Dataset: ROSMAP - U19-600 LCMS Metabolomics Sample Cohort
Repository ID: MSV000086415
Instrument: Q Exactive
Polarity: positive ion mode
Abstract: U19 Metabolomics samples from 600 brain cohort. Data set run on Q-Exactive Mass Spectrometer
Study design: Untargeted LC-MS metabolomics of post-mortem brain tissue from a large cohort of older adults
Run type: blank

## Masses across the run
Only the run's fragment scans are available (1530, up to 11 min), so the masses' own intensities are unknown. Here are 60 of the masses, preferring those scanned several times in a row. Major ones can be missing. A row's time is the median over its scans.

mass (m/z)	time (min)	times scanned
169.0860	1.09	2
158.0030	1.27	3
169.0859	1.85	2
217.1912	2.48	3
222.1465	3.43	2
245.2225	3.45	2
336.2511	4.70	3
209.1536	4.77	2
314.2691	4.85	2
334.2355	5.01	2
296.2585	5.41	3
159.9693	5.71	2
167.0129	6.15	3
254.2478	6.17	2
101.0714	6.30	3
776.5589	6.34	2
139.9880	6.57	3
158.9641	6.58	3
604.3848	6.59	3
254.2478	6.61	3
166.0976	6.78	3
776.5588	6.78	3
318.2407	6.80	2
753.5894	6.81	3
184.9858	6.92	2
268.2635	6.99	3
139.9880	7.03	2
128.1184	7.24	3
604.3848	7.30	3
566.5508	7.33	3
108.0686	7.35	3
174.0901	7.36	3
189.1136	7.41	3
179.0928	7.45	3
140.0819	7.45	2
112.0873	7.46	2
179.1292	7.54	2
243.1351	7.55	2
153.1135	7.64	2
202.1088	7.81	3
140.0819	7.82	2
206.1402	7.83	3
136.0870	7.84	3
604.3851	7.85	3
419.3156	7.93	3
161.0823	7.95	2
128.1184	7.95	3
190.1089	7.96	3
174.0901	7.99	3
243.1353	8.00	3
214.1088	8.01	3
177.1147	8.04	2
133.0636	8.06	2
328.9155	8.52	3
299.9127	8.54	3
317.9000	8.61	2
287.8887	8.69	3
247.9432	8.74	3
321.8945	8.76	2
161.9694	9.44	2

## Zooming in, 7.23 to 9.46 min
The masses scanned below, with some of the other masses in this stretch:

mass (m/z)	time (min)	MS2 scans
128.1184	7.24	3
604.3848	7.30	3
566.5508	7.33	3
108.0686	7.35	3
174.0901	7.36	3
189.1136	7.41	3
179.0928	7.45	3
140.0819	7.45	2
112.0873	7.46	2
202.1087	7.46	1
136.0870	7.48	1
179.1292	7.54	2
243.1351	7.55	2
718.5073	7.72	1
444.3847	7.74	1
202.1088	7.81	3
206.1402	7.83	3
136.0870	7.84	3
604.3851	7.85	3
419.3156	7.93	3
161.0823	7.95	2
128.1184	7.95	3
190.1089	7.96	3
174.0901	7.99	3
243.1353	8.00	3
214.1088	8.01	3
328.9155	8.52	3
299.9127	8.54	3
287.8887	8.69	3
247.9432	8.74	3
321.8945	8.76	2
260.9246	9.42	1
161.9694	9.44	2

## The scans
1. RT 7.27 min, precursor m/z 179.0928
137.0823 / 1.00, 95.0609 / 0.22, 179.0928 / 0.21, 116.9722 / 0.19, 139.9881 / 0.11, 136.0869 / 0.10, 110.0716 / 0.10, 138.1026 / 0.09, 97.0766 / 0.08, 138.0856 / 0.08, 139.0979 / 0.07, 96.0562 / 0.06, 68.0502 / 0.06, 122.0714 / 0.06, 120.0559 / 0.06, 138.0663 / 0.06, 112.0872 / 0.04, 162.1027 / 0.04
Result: Composition C8H11N4O+; not identified further.
Fragment ions:
  68.0502 = C4H6N+
  95.0609 = C5H7N2+ (C3H4N2O lost)
  96.0562 = C4H6N3+ (C4H5NO lost)
  97.0766 = C5H9N2+ (C3H2N2O lost)
  110.0716 = C5H8N3+ (C3H3NO lost)
  112.0872 = C5H10N3+ (C3HNO lost)
  120.0559 = C6H6N3+ (C2H5NO lost)
  122.0714 = C6H8N3+ (C2H3NO lost)
  136.0869 = C7H10N3+ (HNCO lost)
  137.0823 = C6H9N4+ (C2H2O lost)
  138.0663 = C6H8N3O+ (C2H3N lost)
  179.0928 = C8H11N4O+ (precursor)

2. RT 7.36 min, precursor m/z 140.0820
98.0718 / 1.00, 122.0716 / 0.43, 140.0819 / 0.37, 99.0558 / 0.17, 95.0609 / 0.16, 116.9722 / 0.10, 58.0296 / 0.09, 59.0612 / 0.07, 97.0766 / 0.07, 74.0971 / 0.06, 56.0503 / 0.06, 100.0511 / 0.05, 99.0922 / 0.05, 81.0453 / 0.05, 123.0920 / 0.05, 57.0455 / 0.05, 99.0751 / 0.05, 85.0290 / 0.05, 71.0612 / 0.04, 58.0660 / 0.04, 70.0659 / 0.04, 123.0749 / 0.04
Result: Composition C6H10N3O+; not identified further.
Fragment ions:
  56.0503 = C3H6N+ (C3H4N2O lost)
  57.0455 = C2H5N2+ (C4H5NO lost)
  58.0296 = C2H4NO+ (C4H6N2 lost)
  58.0660 = C3H8N+ (C3H2N2O lost)
  59.0612 = C2H7N2+ (C4H3NO lost)
  70.0659 = C4H8N+ (C2H2N2O lost)
  71.0612 = C3H7N2+ (C3H3NO lost)
  81.0453 = C4H5N2+ (C2H5NO lost)
  95.0609 = C5H7N2+ (CH3NO lost)
  97.0766 = C5H9N2+ (HNCO lost)
  98.0718 = C4H8N3+ (C2H2O lost)
  99.0558 = C4H7N2O+ (C2H3N lost)
  100.0511 = C3H6N3O+ (C3H4 lost)
  122.0716 = C6H8N3+ (H2O lost)
  140.0819 = C6H10N3O+ (precursor)

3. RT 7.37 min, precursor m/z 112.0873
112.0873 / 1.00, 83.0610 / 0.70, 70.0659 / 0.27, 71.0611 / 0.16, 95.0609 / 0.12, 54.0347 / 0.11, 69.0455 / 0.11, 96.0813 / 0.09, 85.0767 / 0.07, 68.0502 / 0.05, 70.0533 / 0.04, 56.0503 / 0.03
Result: Likely formula C5H9N3 ([M+H]+, ion C5H10N3+).
Fragment ions:
  54.0347 = C3H4N+ (C2H6N2 lost)
  56.0503 = C3H6N+ (C2H4N2 lost)
  68.0502 = C4H6N+ (CH4N2 lost)
  69.0455 = C3H5N2+ (C2H5N lost)
  70.0659 = C4H8N+ (CH2N2 lost)
  71.0611 = C3H7N2+ (C2H3N lost)
  83.0610 = C4H7N2+ (CH3N lost)
  85.0767 = C4H9N2+ (HCN lost)
  95.0609 = C5H7N2+ (NH3 lost)
  112.0873 = C5H10N3+ (precursor)

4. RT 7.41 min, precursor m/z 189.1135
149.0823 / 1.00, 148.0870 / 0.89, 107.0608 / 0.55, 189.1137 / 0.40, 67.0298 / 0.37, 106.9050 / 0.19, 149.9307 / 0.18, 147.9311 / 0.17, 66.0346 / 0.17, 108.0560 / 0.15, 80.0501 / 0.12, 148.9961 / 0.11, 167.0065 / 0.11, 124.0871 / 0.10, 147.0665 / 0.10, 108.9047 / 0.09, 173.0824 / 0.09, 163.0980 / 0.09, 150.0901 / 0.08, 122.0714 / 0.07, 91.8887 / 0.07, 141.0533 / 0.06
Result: Tentative composition C10H13N4+.
Fragment ions:
  66.0346 = C4H4N+
  67.0298 = C3H3N2+
  80.0501 = C5H6N+
  107.0608 = C6H7N2+ (C4H6N2 lost)
  108.0560 = C5H6N3+ (C5H7N lost)
  122.0714 = C6H8N3+ (C4H5N lost)
  124.0871 = C6H10N3+ (C4H3N lost)
  147.0665 = C7H7N4+ (C3H6 lost)
  148.0870 = C8H10N3+ (C2H3N lost)
  149.0823 = C7H9N4+ (C3H4 lost)
  163.0980 = C8H11N4+ (C2H2 lost)
  173.0824 = C9H9N4+ (CH4 lost)
  189.1137 = C10H13N4+ (precursor)

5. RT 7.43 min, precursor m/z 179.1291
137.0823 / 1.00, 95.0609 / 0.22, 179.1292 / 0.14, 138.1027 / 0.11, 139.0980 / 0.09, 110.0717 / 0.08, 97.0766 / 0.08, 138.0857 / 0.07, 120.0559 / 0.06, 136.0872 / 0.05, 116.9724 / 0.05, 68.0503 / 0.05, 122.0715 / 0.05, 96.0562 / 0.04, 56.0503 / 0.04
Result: Composition C9H15N4+; not identified further.
Fragment ions:
  56.0503 = C3H6N+
  68.0503 = C4H6N+
  95.0609 = C5H7N2+ (C4H8N2 lost)
  96.0562 = C4H6N3+ (C5H9N lost)
  97.0766 = C5H9N2+ (C4H6N2 lost)
  110.0717 = C5H8N3+ (C4H7N lost)
  120.0559 = C6H6N3+ (C3H9N lost)
  122.0715 = C6H8N3+ (C3H7N lost)
  136.0872 = C7H10N3+ (C2H5N lost)
  137.0823 = C6H9N4+ (C3H6 lost)
  138.1027 = C7H12N3+ (C2H3N lost)
  139.0980 = C6H11N4+ (C3H4 lost)
  179.1292 = C9H15N4+ (precursor)

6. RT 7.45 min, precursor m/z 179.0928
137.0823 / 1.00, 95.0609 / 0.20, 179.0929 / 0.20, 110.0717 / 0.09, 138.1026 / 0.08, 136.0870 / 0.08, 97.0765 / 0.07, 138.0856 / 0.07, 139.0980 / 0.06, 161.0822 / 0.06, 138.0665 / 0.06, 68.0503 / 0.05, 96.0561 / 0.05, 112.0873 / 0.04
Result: Composition C8H11N4O+; not identified further.
Fragment ions:
  68.0503 = C4H6N+
  95.0609 = C5H7N2+ (C3H4N2O lost)
  96.0561 = C4H6N3+ (C4H5NO lost)
  97.0765 = C5H9N2+ (C3H2N2O lost)
  110.0717 = C5H8N3+ (C3H3NO lost)
  112.0873 = C5H10N3+ (C3HNO lost)
  136.0870 = C7H10N3+ (HNCO lost)
  137.0823 = C6H9N4+ (C2H2O lost)
  138.0665 = C6H8N3O+ (C2H3N lost)
  161.0822 = C8H9N4+ (H2O lost)
  179.0929 = C8H11N4O+ (precursor)

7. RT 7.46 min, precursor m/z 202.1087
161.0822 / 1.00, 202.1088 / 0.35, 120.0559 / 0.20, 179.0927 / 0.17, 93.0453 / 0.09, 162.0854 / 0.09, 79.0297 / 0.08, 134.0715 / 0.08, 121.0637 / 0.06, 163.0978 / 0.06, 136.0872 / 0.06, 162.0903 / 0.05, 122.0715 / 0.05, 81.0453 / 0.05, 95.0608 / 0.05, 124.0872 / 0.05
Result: Composition C10H12N5+; not identified further.
Fragment ions:
  79.0297 = C4H3N2+
  81.0453 = C4H5N2+
  93.0453 = C5H5N2+
  95.0608 = C5H7N2+
  120.0559 = C6H6N3+ (C4H6N2 lost)
  122.0715 = C6H8N3+ (C4H4N2 lost)
  124.0872 = C6H10N3+ (C4H2N2 lost)
  134.0715 = C7H8N3+ (C3H4N2 lost)
  136.0872 = C7H10N3+ (C3H2N2 lost)
  161.0822 = C8H9N4+ (C2H3N lost)
  163.0978 = C8H11N4+ (C2HN lost)
  202.1088 = C10H12N5+ (precursor)

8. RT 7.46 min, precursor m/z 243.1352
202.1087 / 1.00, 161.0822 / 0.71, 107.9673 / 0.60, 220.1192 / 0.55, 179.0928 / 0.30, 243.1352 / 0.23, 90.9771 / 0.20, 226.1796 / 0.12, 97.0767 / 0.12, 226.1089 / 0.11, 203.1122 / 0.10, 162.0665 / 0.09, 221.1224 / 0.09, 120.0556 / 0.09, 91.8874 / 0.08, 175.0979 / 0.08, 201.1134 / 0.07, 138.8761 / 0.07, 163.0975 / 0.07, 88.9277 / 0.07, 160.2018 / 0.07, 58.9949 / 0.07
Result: Composition C12H15N6+; not identified further. This ion alone may not settle the call.
Fragment ions:
  97.0767 = C5H9N2+
  120.0556 = C6H6N3+
  161.0822 = C8H9N4+ (C4H6N2 lost)
  163.0975 = C8H11N4+ (C4H4N2 lost)
  175.0979 = C9H11N4+ (C3H4N2 lost)
  201.1134 = C11H13N4+ (CH2N2 lost)
  202.1087 = C10H12N5+ (C2H3N lost)
  226.1089 = C12H12N5+ (NH3 lost)
  243.1352 = C12H15N6+ (precursor)

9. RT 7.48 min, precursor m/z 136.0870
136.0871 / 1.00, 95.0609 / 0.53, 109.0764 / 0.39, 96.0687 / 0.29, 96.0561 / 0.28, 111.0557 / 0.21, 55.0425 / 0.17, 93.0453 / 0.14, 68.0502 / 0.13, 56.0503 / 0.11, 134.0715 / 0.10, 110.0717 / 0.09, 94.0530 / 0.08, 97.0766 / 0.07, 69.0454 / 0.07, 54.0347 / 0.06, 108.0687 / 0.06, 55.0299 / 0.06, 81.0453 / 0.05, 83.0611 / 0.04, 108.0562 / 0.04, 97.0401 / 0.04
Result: Composition C7H10N3+; not identified further.
Fragment ions:
  54.0347 = C3H4N+ (C4H6N2 lost)
  55.0299 = C2H3N2+ (C5H7N lost)
  56.0503 = C3H6N+ (C4H4N2 lost)
  68.0502 = C4H6N+ (C3H4N2 lost)
  69.0454 = C3H5N2+ (C4H5N lost)
  81.0453 = C4H5N2+ (C3H5N lost)
  83.0611 = C4H7N2+ (C3H3N lost)
  93.0453 = C5H5N2+ (C2H5N lost)
  94.0530 = C5H6N2+•
  95.0609 = C5H7N2+ (C2H3N lost)
  96.0561 = C4H6N3+ (C3H4 lost)
  97.0766 = C5H9N2+ (C2HN lost)
  108.0562 = C5H6N3+ (C2H4 lost)
  108.0687 = C6H8N2+•
  109.0764 = C6H9N2+ (HCN lost)
  110.0717 = C5H8N3+ (C2H2 lost)
  136.0871 = C7H10N3+ (precursor)

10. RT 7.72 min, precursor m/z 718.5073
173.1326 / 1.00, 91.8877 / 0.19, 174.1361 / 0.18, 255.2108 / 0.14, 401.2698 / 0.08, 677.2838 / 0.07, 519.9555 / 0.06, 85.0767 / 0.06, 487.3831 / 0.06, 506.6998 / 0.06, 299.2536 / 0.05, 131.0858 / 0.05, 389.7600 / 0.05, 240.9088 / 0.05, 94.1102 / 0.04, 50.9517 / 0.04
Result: No annotation.

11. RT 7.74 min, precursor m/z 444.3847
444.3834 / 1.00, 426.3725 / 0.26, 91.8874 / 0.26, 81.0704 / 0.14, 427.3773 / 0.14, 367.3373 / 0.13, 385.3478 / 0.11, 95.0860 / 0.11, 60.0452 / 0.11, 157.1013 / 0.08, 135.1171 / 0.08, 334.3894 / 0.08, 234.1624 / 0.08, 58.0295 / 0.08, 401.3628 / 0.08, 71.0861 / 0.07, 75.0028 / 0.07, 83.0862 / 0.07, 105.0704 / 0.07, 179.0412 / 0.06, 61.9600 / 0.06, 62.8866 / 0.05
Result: No annotation.

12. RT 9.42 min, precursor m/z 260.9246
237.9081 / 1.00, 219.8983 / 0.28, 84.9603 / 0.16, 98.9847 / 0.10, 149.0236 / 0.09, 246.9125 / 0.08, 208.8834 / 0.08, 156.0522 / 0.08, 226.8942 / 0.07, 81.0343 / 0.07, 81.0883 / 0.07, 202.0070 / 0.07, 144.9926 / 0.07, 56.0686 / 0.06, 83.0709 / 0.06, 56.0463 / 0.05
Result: Reads as inorganic or metal-containing ion.

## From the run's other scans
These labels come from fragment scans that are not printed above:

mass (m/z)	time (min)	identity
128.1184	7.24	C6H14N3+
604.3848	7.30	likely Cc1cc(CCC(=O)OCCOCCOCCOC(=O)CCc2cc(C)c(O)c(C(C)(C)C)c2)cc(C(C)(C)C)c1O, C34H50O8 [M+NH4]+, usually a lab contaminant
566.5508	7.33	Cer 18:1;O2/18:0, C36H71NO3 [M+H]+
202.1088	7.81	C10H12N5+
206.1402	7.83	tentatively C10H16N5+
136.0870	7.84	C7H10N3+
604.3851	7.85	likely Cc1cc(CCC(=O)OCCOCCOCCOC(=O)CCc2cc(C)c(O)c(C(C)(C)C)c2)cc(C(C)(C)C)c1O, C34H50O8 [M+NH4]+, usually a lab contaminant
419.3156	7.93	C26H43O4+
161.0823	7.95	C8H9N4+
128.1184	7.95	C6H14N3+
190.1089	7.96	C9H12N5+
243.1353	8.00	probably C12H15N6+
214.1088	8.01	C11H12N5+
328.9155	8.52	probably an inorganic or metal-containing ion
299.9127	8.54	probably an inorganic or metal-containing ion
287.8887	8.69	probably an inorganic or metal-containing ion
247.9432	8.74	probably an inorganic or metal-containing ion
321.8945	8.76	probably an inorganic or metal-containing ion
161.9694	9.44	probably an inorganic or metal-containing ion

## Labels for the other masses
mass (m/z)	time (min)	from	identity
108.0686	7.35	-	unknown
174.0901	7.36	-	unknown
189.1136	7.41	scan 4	tentatively C10H13N4+
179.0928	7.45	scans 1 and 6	C8H11N4O+
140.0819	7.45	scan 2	C6H10N3O+
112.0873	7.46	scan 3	probably C5H9N3 [M+H]+
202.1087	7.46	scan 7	C10H12N5+
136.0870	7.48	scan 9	C7H10N3+
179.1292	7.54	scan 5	C9H15N4+
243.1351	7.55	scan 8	probably C12H15N6+
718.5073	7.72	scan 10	unknown
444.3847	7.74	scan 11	unknown
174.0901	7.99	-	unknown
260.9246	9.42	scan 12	probably an inorganic or metal-containing ion